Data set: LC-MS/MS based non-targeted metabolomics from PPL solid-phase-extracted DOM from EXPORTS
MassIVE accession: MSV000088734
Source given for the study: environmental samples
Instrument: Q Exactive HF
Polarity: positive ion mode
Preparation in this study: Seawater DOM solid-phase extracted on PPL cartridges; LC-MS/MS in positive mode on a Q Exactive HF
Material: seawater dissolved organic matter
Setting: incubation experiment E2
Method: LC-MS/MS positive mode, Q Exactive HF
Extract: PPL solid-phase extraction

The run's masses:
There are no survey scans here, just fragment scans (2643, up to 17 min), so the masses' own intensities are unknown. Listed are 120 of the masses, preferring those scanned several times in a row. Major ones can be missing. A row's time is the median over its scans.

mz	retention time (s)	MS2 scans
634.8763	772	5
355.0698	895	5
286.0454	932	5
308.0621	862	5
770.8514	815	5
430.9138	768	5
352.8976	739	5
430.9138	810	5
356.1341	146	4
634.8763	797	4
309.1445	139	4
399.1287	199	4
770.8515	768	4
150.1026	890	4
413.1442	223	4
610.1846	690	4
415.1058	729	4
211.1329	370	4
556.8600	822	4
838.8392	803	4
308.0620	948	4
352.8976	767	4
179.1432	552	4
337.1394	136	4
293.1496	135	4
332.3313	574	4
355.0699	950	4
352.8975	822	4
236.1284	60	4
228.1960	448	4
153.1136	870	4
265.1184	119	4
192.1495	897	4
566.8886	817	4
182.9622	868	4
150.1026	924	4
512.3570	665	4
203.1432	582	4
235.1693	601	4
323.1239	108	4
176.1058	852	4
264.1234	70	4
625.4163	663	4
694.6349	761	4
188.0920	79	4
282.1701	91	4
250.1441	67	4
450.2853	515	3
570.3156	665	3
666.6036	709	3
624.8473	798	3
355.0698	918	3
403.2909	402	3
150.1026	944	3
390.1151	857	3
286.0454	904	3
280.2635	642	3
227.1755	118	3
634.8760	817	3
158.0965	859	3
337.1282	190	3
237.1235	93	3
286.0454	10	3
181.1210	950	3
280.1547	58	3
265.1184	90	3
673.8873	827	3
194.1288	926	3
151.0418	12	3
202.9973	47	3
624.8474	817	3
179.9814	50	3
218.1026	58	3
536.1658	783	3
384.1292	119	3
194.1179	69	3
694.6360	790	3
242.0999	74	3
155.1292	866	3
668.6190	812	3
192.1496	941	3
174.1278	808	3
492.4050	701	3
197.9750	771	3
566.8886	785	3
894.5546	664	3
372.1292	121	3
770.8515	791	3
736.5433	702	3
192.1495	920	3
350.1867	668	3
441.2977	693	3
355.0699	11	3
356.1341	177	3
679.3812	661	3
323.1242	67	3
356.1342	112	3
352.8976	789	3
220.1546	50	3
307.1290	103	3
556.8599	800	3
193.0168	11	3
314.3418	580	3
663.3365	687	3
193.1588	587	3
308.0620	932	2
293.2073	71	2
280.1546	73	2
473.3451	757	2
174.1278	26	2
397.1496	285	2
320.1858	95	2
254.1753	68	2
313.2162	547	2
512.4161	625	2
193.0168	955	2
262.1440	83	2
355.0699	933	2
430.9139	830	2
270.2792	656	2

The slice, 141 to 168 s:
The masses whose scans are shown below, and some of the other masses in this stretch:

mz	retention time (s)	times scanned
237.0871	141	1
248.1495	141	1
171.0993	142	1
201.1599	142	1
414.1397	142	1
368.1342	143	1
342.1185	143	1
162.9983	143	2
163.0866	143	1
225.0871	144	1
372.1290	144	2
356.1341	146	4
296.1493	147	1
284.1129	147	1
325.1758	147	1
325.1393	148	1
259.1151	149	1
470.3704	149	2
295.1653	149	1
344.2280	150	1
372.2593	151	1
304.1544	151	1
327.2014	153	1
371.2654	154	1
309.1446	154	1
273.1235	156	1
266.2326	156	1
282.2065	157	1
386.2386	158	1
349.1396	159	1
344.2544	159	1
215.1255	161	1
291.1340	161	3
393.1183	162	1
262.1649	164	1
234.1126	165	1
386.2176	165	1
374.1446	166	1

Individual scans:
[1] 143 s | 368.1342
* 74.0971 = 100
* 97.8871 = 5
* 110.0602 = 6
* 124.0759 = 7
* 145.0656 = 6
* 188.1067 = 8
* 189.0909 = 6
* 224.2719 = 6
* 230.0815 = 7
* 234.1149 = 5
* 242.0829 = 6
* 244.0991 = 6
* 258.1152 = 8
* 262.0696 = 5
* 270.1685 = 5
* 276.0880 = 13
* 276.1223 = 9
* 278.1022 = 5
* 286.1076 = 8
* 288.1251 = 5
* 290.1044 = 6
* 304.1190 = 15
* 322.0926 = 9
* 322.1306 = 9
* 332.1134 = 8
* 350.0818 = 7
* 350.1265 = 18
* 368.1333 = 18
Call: C17H22NO8+; most likely C17H21NO8 as [M+H]+. No structure assigned.
Peaks:
  m/z 74.0971 C4H12N+
  m/z 110.0602 C6H8NO+
  m/z 124.0759 C7H10NO+
  m/z 145.0656 C10H9O+
  m/z 188.1067 C12H14NO+
  m/z 189.0909 C12H13O2+
  m/z 230.0815 C13H12NO3+
  m/z 242.0829 C14H12NO3+
  m/z 276.0880 C14H14NO5+ (loss of C3H8O3)
  m/z 286.1076 C16H16NO4+
  m/z 304.1190 C16H18NO5+ (loss of CH2O2 + H2O)
  m/z 322.0926 C15H16NO7+ (loss of C2H6O)
  m/z 332.1134 C17H18NO6+ (loss of 2 H2O)
  m/z 368.1333 precursor

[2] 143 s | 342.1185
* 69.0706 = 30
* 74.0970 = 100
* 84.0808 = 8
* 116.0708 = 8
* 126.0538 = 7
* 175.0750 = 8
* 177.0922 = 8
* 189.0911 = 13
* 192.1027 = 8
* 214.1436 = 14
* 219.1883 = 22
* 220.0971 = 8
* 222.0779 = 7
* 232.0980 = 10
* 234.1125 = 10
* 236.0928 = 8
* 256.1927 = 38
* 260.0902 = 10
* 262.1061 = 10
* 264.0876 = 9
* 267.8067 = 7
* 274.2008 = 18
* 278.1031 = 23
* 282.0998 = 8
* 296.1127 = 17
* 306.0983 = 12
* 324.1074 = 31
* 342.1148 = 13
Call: C15H20NO8+; most likely C15H19NO8 as [M+H]+. No structure assigned.
Candidates for C15H19NO8 [M+H]+, with the chance of each:
  O=C(O)CCCC(NC(Cc1ccc(O)c(O)c1)C(=O)O)C(=O)O: 10%
  none of these: 90%
Peaks:
  m/z 69.0706 C5H9+
  m/z 74.0970 C4H12N+
  m/z 84.0808 C5H10N+
  m/z 116.0708 C5H10NO2+
  m/z 175.0750 C11H11O2+
  m/z 177.0922 C11H13O2+
  m/z 189.0911 C12H13O2+
  m/z 192.1027 C11H14NO2+
  m/z 220.0971 C12H14NO3+
  m/z 232.0980 C13H14NO3+
  m/z 234.1125 C13H16NO3+
  m/z 236.0928 C12H14NO4+
  m/z 264.0876 C13H14NO5+ (loss of C2H6O3)
  m/z 278.1031 C14H16NO5+ (loss of CH2O2 + H2O)
  m/z 306.0983 C15H16NO6+ (loss of 2 H2O)

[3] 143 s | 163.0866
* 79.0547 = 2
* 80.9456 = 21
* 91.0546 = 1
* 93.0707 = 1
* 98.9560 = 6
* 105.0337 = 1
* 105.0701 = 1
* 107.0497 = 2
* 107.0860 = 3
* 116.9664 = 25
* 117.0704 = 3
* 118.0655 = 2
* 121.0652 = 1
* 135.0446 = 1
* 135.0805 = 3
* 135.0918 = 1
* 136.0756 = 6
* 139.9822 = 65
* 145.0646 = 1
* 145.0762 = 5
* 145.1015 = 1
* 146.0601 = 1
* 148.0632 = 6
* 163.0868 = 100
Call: Best ion formula, uncertain: C9H11N2O+. Some main peaks are unassigned, so the spectrum may be mixed.

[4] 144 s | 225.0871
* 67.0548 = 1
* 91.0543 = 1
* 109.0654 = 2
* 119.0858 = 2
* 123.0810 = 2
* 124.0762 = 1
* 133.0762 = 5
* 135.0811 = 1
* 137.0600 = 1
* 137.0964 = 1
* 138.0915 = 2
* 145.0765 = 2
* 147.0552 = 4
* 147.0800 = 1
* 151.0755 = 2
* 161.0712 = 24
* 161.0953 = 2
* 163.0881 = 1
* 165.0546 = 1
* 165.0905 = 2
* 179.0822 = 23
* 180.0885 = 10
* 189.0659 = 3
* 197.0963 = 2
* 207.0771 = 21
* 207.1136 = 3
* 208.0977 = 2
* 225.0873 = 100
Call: C10H13N2O4+; most likely C10H12N2O4 as [M+H]+. No structure assigned.
Peaks:
  m/z 67.0548 C5H7+
  m/z 91.0543 C7H7+
  m/z 109.0654 C7H9O+
  m/z 119.0858 C9H11+
  m/z 123.0810 C8H11O+
  m/z 124.0762 C7H10NO+
  m/z 133.0762 C8H9N2+ (loss of C2H4O4)
  m/z 137.0600 C8H9O2+ (loss of C2H4N2O2)
  m/z 137.0964 C9H13O+ (loss of CN2O3)
  m/z 138.0915 C8H12NO+ (loss of C2HNO3)
  m/z 145.0765 C9H9N2+ (loss of CH4O4)
  m/z 147.0552 C8H7N2O+ (loss of C2H6O3)
  m/z 151.0755 C9H11O2+ (loss of CH2N2O2)
  m/z 161.0712 C9H9N2O+ (loss of CH2O2 + H2O)
  m/z 163.0881 C9H11N2O+ (loss of CH2O3)
  m/z 165.0546 C9H9O3+ (loss of CH4N2O)
  m/z 179.0822 C9H11N2O2+ (loss of CH2O2)
  m/z 189.0659 C10H9N2O2+ (loss of 2 H2O)
  m/z 207.0771 C10H11N2O3+ (loss of H2O)
  m/z 225.0873 precursor

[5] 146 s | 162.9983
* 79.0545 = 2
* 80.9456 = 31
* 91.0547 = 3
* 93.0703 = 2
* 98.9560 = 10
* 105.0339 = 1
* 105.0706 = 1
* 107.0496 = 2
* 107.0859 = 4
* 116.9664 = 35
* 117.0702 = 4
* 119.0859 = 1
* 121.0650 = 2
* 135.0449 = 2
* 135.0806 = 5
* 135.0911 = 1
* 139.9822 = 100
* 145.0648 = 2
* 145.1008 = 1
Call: Likely inorganic or metal-containing ion. This scan alone may not settle the call.

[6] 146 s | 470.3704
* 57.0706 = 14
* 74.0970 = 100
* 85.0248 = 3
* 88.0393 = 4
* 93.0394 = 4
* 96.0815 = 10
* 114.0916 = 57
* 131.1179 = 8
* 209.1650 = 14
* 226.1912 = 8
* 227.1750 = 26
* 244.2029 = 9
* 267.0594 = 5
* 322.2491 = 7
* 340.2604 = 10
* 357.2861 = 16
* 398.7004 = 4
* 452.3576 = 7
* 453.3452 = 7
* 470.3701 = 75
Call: C24H48N5O4+; most likely C24H47N5O4 as [M+H]+. No structure assigned.
Candidates for C24H47N5O4 [M+H]+, with the chance of each:
  NCCCCCC(=O)NCCCCCC(=O)NCCCCCC(=O)NCCCCCC(N)=O (in silico): 15%
  none of these: 85%
Peaks:
  m/z 57.0706 C4H9+
  m/z 74.0970 C4H12N+
  m/z 96.0815 C6H10N+
  m/z 114.0916 C6H12NO+
  m/z 131.1179 C6H15N2O+
  m/z 209.1650 C12H21N2O+
  m/z 226.1912 C12H24N3O+
  m/z 244.2029 C12H26N3O2+
  m/z 322.2491 C18H32N3O2+
  m/z 340.2604 C18H34N3O3+
  m/z 357.2861 C18H37N4O3+
  m/z 453.3452 C24H45N4O4+ (loss of NH3)
  m/z 470.3701 precursor

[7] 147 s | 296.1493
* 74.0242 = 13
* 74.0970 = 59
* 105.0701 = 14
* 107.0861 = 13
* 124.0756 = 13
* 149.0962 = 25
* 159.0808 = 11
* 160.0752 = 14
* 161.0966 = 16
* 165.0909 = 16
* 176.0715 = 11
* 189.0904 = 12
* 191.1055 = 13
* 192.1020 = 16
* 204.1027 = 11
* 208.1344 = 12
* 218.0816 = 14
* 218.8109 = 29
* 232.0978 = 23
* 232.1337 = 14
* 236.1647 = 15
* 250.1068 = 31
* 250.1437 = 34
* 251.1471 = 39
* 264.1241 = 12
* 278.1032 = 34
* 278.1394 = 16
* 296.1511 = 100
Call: C15H22NO5+; most likely C15H21NO5 as [M+H]+. No structure assigned.
Peaks:
  m/z 74.0242 C2H4NO2+
  m/z 74.0970 C4H12N+
  m/z 105.0701 C8H9+
  m/z 107.0861 C8H11+
  m/z 124.0756 C7H10NO+
  m/z 149.0962 C10H13O+
  m/z 159.0808 C11H11O+
  m/z 160.0752 C10H10NO+
  m/z 161.0966 C11H13O+
  m/z 165.0909 C10H13O2+
  m/z 176.0715 C10H10NO2+
  m/z 192.1020 C11H14NO2+
  m/z 204.1027 C12H14NO2+ (loss of C3H8O3)
  m/z 208.1344 C12H18NO2+ (loss of C3H4O3)
  m/z 218.0816 C12H12NO3+
  m/z 232.0978 C13H14NO3+
  m/z 232.1337 C14H18NO2+ (loss of CH2O2 + H2O)
  m/z 250.1437 C14H20NO3+ (loss of CH2O2)
  m/z 264.1241 C14H18NO4+ (loss of CH4O)
  m/z 278.1394 C15H20NO4+ (loss of H2O)
  m/z 296.1511 precursor

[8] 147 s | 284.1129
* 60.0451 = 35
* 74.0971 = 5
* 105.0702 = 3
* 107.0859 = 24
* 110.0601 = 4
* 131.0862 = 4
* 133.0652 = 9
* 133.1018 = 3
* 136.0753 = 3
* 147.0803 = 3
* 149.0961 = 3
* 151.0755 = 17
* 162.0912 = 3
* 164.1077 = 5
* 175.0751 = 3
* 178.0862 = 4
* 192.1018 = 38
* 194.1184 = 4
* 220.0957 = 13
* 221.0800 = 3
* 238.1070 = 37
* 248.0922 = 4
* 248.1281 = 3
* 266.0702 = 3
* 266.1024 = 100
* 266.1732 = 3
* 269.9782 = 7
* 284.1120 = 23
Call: C13H18NO6+; most likely C13H17NO6 as [M+H]+. No structure assigned.
Peaks:
  m/z 60.0451 C2H6NO+
  m/z 74.0971 C4H12N+
  m/z 107.0859 C8H11+
  m/z 131.0862 C10H11+
  m/z 133.0652 C9H9O+
  m/z 151.0755 C9H11O2+
  m/z 164.1077 C10H14NO+
  m/z 178.0862 C10H12NO2+
  m/z 192.1018 C11H14NO2+ (loss of C2H4O4)
  m/z 194.1184 C11H16NO2+ (loss of C2H2O4)
  m/z 266.1024 C13H16NO5+ (loss of H2O)
  m/z 284.1120 precursor

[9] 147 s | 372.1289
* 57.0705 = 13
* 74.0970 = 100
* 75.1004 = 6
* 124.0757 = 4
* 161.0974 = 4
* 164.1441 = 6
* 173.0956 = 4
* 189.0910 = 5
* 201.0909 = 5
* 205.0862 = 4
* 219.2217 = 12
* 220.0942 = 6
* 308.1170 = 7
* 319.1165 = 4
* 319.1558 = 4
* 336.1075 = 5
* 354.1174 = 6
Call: The ion is C16H22NO9+. This scan alone may not settle the call.
Peaks:
  m/z 57.0705 C4H9+
  m/z 161.0974 C11H13O+
  m/z 164.1441 C11H18N+
  m/z 189.0910 C12H13O2+
  m/z 201.0909 C13H13O2+
  m/z 205.0862 C12H13O3+

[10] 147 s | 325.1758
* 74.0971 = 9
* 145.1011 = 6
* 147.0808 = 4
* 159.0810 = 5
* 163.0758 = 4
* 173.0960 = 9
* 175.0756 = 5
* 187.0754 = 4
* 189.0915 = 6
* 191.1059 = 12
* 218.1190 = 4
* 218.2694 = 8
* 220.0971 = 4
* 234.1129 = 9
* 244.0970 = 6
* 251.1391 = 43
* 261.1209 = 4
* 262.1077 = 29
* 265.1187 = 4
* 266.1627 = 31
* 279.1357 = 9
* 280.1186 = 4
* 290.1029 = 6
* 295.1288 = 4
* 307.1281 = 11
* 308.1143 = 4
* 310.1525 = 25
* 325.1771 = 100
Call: Likely calcium adduct ion: CaC10H29N4O5+.

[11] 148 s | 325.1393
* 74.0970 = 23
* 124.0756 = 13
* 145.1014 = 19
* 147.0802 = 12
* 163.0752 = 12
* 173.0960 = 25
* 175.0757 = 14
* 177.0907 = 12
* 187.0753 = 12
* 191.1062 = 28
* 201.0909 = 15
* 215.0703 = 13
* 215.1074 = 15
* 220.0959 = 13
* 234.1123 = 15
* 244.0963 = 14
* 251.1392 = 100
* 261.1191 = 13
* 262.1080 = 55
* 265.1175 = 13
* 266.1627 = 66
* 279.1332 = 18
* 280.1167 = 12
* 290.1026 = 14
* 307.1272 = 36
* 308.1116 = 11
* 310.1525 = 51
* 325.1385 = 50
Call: Best ion formula, uncertain: C15H21N2O6+.
Peaks:
  m/z 74.0970 C4H12N+
  m/z 124.0756 C7H10NO+
  m/z 145.1014 C11H13+
  m/z 147.0802 C10H11O+
  m/z 163.0752 C10H11O2+
  m/z 173.0960 C12H13O+
  m/z 175.0757 C11H11O2+
  m/z 177.0907 C11H13O2+
  m/z 187.0753 C12H11O2+
  m/z 201.0909 C13H13O2+
  m/z 215.0703 C13H11O3+
  m/z 215.1074 C14H15O2+
  m/z 234.1123 C13H16NO3+ (loss of C2H5NO3)
  m/z 251.1392 C13H19N2O3+ (loss of C2H2O3)
  m/z 262.1080 C14H16NO4+ (loss of CH5NO2)
  m/z 290.1026 C15H16NO5+ (loss of H2O + NH3)
  m/z 325.1385 precursor

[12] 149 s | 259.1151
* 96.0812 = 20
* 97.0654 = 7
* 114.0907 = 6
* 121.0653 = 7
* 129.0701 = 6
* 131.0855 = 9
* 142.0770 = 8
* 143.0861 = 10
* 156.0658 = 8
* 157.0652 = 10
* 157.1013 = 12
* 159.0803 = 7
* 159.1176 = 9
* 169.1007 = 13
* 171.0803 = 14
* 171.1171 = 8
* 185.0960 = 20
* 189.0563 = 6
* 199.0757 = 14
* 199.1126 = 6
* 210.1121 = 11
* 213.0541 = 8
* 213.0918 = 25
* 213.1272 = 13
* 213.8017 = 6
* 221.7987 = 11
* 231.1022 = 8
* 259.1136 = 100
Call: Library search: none. No formula scored well. Fragments with one fitting formula: 171.1171 C13H15+, 159.1176 C12H15+, 157.1013 C12H13+, 143.0861 C11H11+, 131.0855 C10H11+, 129.0701 C10H9+, 121.0653 C8H9O+, 97.0654 C6H9O+, 96.0812 C6H10N+.

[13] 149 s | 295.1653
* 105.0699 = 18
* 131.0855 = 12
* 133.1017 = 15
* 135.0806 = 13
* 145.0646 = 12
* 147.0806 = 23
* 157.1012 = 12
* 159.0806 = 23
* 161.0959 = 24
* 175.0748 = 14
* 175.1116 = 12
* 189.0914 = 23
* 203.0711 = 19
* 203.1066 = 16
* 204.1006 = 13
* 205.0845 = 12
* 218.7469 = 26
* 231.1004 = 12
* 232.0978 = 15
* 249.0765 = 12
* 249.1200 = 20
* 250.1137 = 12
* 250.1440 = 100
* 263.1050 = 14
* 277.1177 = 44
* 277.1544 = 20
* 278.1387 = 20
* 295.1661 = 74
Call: Best ion formula, uncertain: C15H23N2O4+. Possibly formed in the source.
Peaks:
  m/z 105.0699 C8H9+
  m/z 131.0855 C10H11+
  m/z 133.1017 C10H13+
  m/z 135.0806 C9H11O+
  m/z 145.0646 C10H9O+
  m/z 147.0806 C10H11O+
  m/z 157.1012 C12H13+
  m/z 159.0806 C11H11O+
  m/z 161.0959 C11H13O+
  m/z 175.1116 C12H15O+
  m/z 189.0914 C12H13O2+
  m/z 203.0711 C12H11O3+
  m/z 203.1066 C13H15O2+ (loss of C2H8N2O2)
  m/z 232.0978 C13H14NO3+
  m/z 250.1440 C14H20NO3+ (loss of CH3NO)
  m/z 278.1387 C15H20NO4+ (loss of NH3)
  m/z 295.1661 precursor

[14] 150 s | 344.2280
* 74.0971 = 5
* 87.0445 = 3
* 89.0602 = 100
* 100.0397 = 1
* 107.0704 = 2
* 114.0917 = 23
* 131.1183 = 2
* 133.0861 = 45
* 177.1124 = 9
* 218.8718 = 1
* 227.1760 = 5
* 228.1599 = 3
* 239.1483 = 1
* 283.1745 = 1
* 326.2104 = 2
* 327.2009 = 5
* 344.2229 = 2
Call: The ion is C14H34NO8+. Class: Organooxygen compounds.
Peaks:
  m/z 89.0602 C4H9O2+
  m/z 133.0861 C6H13O3+
  m/z 177.1124 C8H17O4+

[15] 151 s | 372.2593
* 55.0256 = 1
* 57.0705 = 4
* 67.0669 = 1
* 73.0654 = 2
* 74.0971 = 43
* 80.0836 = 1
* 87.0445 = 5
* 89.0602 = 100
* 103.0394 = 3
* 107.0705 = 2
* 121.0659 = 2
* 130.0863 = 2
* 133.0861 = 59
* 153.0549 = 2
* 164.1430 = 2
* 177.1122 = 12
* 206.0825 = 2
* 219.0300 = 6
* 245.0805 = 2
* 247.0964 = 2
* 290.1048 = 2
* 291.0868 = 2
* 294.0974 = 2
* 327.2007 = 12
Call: The ion is C16H38NO8+. Class: Organooxygen compounds.
Peaks:
  m/z 57.0705 C4H9+
  m/z 87.0445 C4H7O2+
  m/z 89.0602 C4H9O2+
  m/z 133.0861 C6H13O3+
  m/z 177.1122 C8H17O4+

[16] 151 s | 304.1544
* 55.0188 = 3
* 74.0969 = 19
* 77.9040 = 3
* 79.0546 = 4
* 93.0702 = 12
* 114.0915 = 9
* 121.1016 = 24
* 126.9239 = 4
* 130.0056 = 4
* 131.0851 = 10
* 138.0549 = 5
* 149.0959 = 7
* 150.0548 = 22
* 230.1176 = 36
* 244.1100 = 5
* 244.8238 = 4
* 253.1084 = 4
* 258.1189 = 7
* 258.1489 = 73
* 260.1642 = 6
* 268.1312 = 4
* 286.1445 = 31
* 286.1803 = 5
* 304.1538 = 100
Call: C17H22NO4+; most likely C17H21NO4 as [M+H]+. No structure assigned.
Peaks:
  m/z 55.0188 C3H3O+
  m/z 74.0969 C4H12N+
  m/z 79.0546 C6H7+
  m/z 93.0702 C7H9+
  m/z 114.0915 C6H12NO+
  m/z 121.1016 C9H13+
  m/z 131.0851 C10H11+
  m/z 138.0549 C7H8NO2+
  m/z 149.0959 C10H13O+
  m/z 150.0548 C8H8NO2+
  m/z 230.1176 C14H16NO2+ (loss of C3H6O2)
  m/z 258.1489 C16H20NO2+ (loss of CH2O2)
  m/z 286.1445 C17H20NO3+ (loss of H2O)
  m/z 304.1538 precursor

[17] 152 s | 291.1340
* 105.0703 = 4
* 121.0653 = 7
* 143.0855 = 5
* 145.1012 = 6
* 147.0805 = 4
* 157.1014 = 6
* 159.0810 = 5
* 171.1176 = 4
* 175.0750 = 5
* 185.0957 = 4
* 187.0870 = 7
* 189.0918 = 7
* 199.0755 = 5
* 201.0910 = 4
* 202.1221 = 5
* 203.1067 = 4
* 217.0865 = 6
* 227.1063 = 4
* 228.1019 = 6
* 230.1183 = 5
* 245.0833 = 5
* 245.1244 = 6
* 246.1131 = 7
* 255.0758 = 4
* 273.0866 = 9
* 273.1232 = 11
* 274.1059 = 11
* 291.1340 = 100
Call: The ion is C15H19N2O4+. This scan alone may not settle the call.
Peaks:
  m/z 105.0703 C8H9+
  m/z 121.0653 C8H9O+
  m/z 143.0855 C11H11+
  m/z 145.1012 C11H13+
  m/z 147.0805 C10H11O+
  m/z 157.1014 C12H13+
  m/z 159.0810 C11H11O+
  m/z 171.1176 C13H15+
  m/z 175.0750 C11H11O2+
  m/z 185.0957 C13H13O+
  m/z 187.0870 C11H11N2O+
  m/z 189.0918 C12H13O2+
  m/z 199.0755 C13H11O2+ (loss of C2H8N2O2)
  m/z 201.0910 C13H13O2+ (loss of C2H6N2O2)
  m/z 203.1067 C13H15O2+ (loss of C2H4N2O2)
  m/z 217.0865 C13H13O3+ (loss of C2H6N2O)
  m/z 228.1019 C14H14NO2+ (loss of CH5NO2)
  m/z 230.1183 C14H16NO2+ (loss of CH3NO2)
  m/z 246.1131 C14H16NO3+ (loss of CH3NO)
  m/z 291.1340 precursor

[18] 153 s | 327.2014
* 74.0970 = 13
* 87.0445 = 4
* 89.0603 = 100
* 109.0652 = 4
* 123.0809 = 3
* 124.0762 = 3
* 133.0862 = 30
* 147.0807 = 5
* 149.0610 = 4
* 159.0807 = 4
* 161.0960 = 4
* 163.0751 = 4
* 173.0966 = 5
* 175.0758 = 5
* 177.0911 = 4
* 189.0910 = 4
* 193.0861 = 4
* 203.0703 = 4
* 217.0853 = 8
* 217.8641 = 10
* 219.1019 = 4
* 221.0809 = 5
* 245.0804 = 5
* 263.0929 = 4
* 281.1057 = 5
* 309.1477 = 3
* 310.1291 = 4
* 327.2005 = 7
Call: [M+H]+ of C14H30O8; a weak lead is heptaethylene glycol, OCCOCCOCCOCCOCCOCCOCCO or something close to it.
Candidates for C14H30O8 [M+H]+, with the chance of each:
  heptaethylene glycol, OCCOCCOCCOCCOCCOCCOCCO: 13%
  none of these: 87%
Peaks:
  m/z 89.0603 C4H9O2+
  m/z 133.0862 C6H13O3+
  m/z 147.0807 C10H11O+
  m/z 161.0960 C11H13O+
  m/z 163.0751 C10H11O2+
  m/z 173.0966 C12H13O+
  m/z 175.0758 C11H11O2+
  m/z 327.2005 precursor

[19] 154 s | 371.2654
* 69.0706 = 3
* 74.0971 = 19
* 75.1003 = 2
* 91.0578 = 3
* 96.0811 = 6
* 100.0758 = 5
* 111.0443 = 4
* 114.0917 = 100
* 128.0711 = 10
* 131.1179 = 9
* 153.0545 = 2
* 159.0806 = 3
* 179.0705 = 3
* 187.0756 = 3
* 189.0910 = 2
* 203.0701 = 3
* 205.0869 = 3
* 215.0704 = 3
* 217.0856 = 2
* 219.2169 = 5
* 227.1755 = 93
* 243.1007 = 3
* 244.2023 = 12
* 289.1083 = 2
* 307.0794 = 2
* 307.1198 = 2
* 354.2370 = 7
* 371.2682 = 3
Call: C18H35N4O4+; most likely C18H34N4O4 as [M+H]+. No structure assigned.
Peaks:
  m/z 74.0971 C4H12N+
  m/z 96.0811 C6H10N+
  m/z 100.0758 C5H10NO+
  m/z 111.0443 C6H7O2+
  m/z 114.0917 C6H12NO+
  m/z 128.0711 C6H10NO2+
  m/z 131.1179 C6H15N2O+
  m/z 227.1755 C12H23N2O2+
  m/z 244.2023 C12H26N3O2+
  m/z 371.2682 precursor

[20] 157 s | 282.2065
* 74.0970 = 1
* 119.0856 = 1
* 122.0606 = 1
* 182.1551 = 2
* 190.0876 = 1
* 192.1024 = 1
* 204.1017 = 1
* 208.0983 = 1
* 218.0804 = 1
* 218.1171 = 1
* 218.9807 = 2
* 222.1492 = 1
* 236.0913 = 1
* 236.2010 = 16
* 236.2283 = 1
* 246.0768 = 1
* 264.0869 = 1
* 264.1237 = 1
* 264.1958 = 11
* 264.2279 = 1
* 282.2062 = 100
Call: The ion is C16H28NO3+.
Peaks:
  m/z 74.0970 C4H12N+
  m/z 182.1551 C11H20NO+
  m/z 236.2010 C15H26NO+ (loss of CH2O2)
  m/z 264.1958 C16H26NO2+ (loss of H2O)
  m/z 282.2062 precursor

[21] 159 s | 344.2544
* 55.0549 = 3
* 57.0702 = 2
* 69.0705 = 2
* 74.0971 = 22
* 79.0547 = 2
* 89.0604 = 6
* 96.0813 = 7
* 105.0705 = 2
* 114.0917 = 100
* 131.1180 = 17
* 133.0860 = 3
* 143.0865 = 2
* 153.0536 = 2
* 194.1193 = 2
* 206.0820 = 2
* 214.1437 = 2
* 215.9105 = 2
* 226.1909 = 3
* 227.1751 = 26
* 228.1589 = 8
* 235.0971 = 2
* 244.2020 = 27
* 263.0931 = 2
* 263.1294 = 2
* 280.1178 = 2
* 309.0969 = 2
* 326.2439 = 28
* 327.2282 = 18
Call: C17H34N3O4+; most likely C17H33N3O4 as [M+H]+. No structure assigned.
Peaks:
  m/z 74.0971 C4H12N+
  m/z 96.0813 C6H10N+
  m/z 114.0917 C6H12NO+
  m/z 131.1180 C6H15N2O+
  m/z 244.2020 C12H26N3O2+
  m/z 326.2439 C17H32N3O3+ (loss of H2O)
  m/z 327.2282 C17H31N2O4+ (loss of NH3)

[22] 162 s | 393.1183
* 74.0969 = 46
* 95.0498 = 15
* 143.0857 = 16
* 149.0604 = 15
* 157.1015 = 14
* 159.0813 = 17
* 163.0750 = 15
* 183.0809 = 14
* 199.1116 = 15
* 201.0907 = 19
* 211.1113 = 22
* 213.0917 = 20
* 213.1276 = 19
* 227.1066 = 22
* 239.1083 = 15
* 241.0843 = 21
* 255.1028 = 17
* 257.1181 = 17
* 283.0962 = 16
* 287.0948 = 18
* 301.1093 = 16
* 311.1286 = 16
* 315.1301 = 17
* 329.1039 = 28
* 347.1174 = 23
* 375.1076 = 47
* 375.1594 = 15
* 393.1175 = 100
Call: The ion is C19H21O9+.
Peaks:
  m/z 95.0498 C6H7O+
  m/z 143.0857 C11H11+
  m/z 149.0604 C9H9O2+
  m/z 157.1015 C12H13+
  m/z 159.0813 C11H11O+
  m/z 163.0750 C10H11O2+
  m/z 183.0809 C13H11O+
  m/z 199.1116 C14H15O+
  m/z 213.0917 C14H13O2+
  m/z 213.1276 C15H17O+
  m/z 227.1066 C15H15O2+
  m/z 239.1083 C16H15O2+
  m/z 255.1028 C16H15O3+
  m/z 257.1181 C16H17O3+
  m/z 329.1039 C18H17O6+ (loss of CH2O2 + H2O)
  m/z 375.1076 C19H19O8+ (loss of H2O)
  m/z 393.1175 precursor

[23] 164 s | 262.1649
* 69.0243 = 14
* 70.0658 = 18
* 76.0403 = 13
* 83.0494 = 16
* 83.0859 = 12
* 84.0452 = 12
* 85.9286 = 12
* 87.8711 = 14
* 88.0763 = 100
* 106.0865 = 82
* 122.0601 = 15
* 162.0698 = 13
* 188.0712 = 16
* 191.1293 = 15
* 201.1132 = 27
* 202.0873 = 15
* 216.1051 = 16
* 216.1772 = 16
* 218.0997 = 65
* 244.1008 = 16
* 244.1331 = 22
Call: Best ion formula, uncertain: C12H24NO5+.
Peaks:
  m/z 70.0658 C4H8N+
  m/z 76.0403 C2H6NO2+
  m/z 83.0494 C5H7O+
  m/z 83.0859 C6H11+
  m/z 84.0452 C4H6NO+
  m/z 88.0763 C4H10NO+
  m/z 106.0865 C4H12NO2+
  m/z 122.0601 C7H8NO+
  m/z 191.1293 C9H19O4+ (loss of C3H5NO)
  m/z 201.1132 C10H17O4+ (loss of C2H7NO)

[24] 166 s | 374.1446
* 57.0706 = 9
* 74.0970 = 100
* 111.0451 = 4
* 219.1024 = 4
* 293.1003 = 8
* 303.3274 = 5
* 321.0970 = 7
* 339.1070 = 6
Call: The ion is C16H24NO9+. This ion alone may not settle the call.
Peaks:
  m/z 57.0706 C4H9+
  m/z 74.0970 C4H12N+
  m/z 111.0451 C6H7O2+
  m/z 219.1024 C13H15O3+
  m/z 321.0970 C16H17O7+ (loss of 2 H2O + NH3)

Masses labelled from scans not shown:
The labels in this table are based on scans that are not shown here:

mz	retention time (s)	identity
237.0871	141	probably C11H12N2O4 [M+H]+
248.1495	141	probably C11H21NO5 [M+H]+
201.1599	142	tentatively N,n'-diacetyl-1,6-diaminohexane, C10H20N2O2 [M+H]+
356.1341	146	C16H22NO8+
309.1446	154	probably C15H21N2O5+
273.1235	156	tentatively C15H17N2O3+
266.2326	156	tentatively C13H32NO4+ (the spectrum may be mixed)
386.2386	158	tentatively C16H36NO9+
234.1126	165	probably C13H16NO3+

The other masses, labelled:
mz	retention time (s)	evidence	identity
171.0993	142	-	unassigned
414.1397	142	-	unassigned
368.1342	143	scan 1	probably C17H21NO8 [M+H]+
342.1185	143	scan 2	probably C15H19NO8 [M+H]+
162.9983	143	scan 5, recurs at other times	probably an inorganic or metal-containing ion (perhaps background, or a peak's tail)
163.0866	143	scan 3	tentatively C9H11N2O+ (the spectrum may be mixed)
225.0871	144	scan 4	probably C10H12N2O4 [M+H]+
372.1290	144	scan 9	probably C16H22NO9+
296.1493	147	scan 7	probably C15H21NO5 [M+H]+
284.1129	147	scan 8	probably C13H17NO6 [M+H]+
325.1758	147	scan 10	probably a calcium adduct ion
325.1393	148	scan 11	tentatively C15H21N2O6+
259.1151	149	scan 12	unassigned
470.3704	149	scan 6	probably C24H47N5O4 [M+H]+
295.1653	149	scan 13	tentatively C15H23N2O4+
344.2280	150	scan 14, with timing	probably [M+NH4]+ of the molecule that gives 327.2014 (tentatively heptaethylene glycol or an isomer), usually a lab contaminant
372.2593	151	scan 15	C16H38NO8+, in a PEG-type series, so probably a contaminant
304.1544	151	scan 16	probably C17H21NO4 [M+H]+
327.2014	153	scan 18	tentatively heptaethylene glycol or an isomer, C14H30O8 [M+H]+, usually a lab contaminant
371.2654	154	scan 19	probably C18H34N4O4 [M+H]+
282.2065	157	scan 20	C16H28NO3+
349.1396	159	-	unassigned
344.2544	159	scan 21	probably C17H33N3O4 [M+H]+
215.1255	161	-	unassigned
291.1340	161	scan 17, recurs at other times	probably C15H19N2O4+ (perhaps background, or a peak's tail)
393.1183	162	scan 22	C19H21O9+
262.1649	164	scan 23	tentatively C12H24NO5+
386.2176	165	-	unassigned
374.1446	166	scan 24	probably C16H24NO9+

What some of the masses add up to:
- At 153 s, 2 masses probably come from one molecule, tentatively heptaethylene glycol or an isomer (C14H30O8), usually a lab contaminant: 327.2014 [M+H]+ and 344.2280 [M+NH4]+.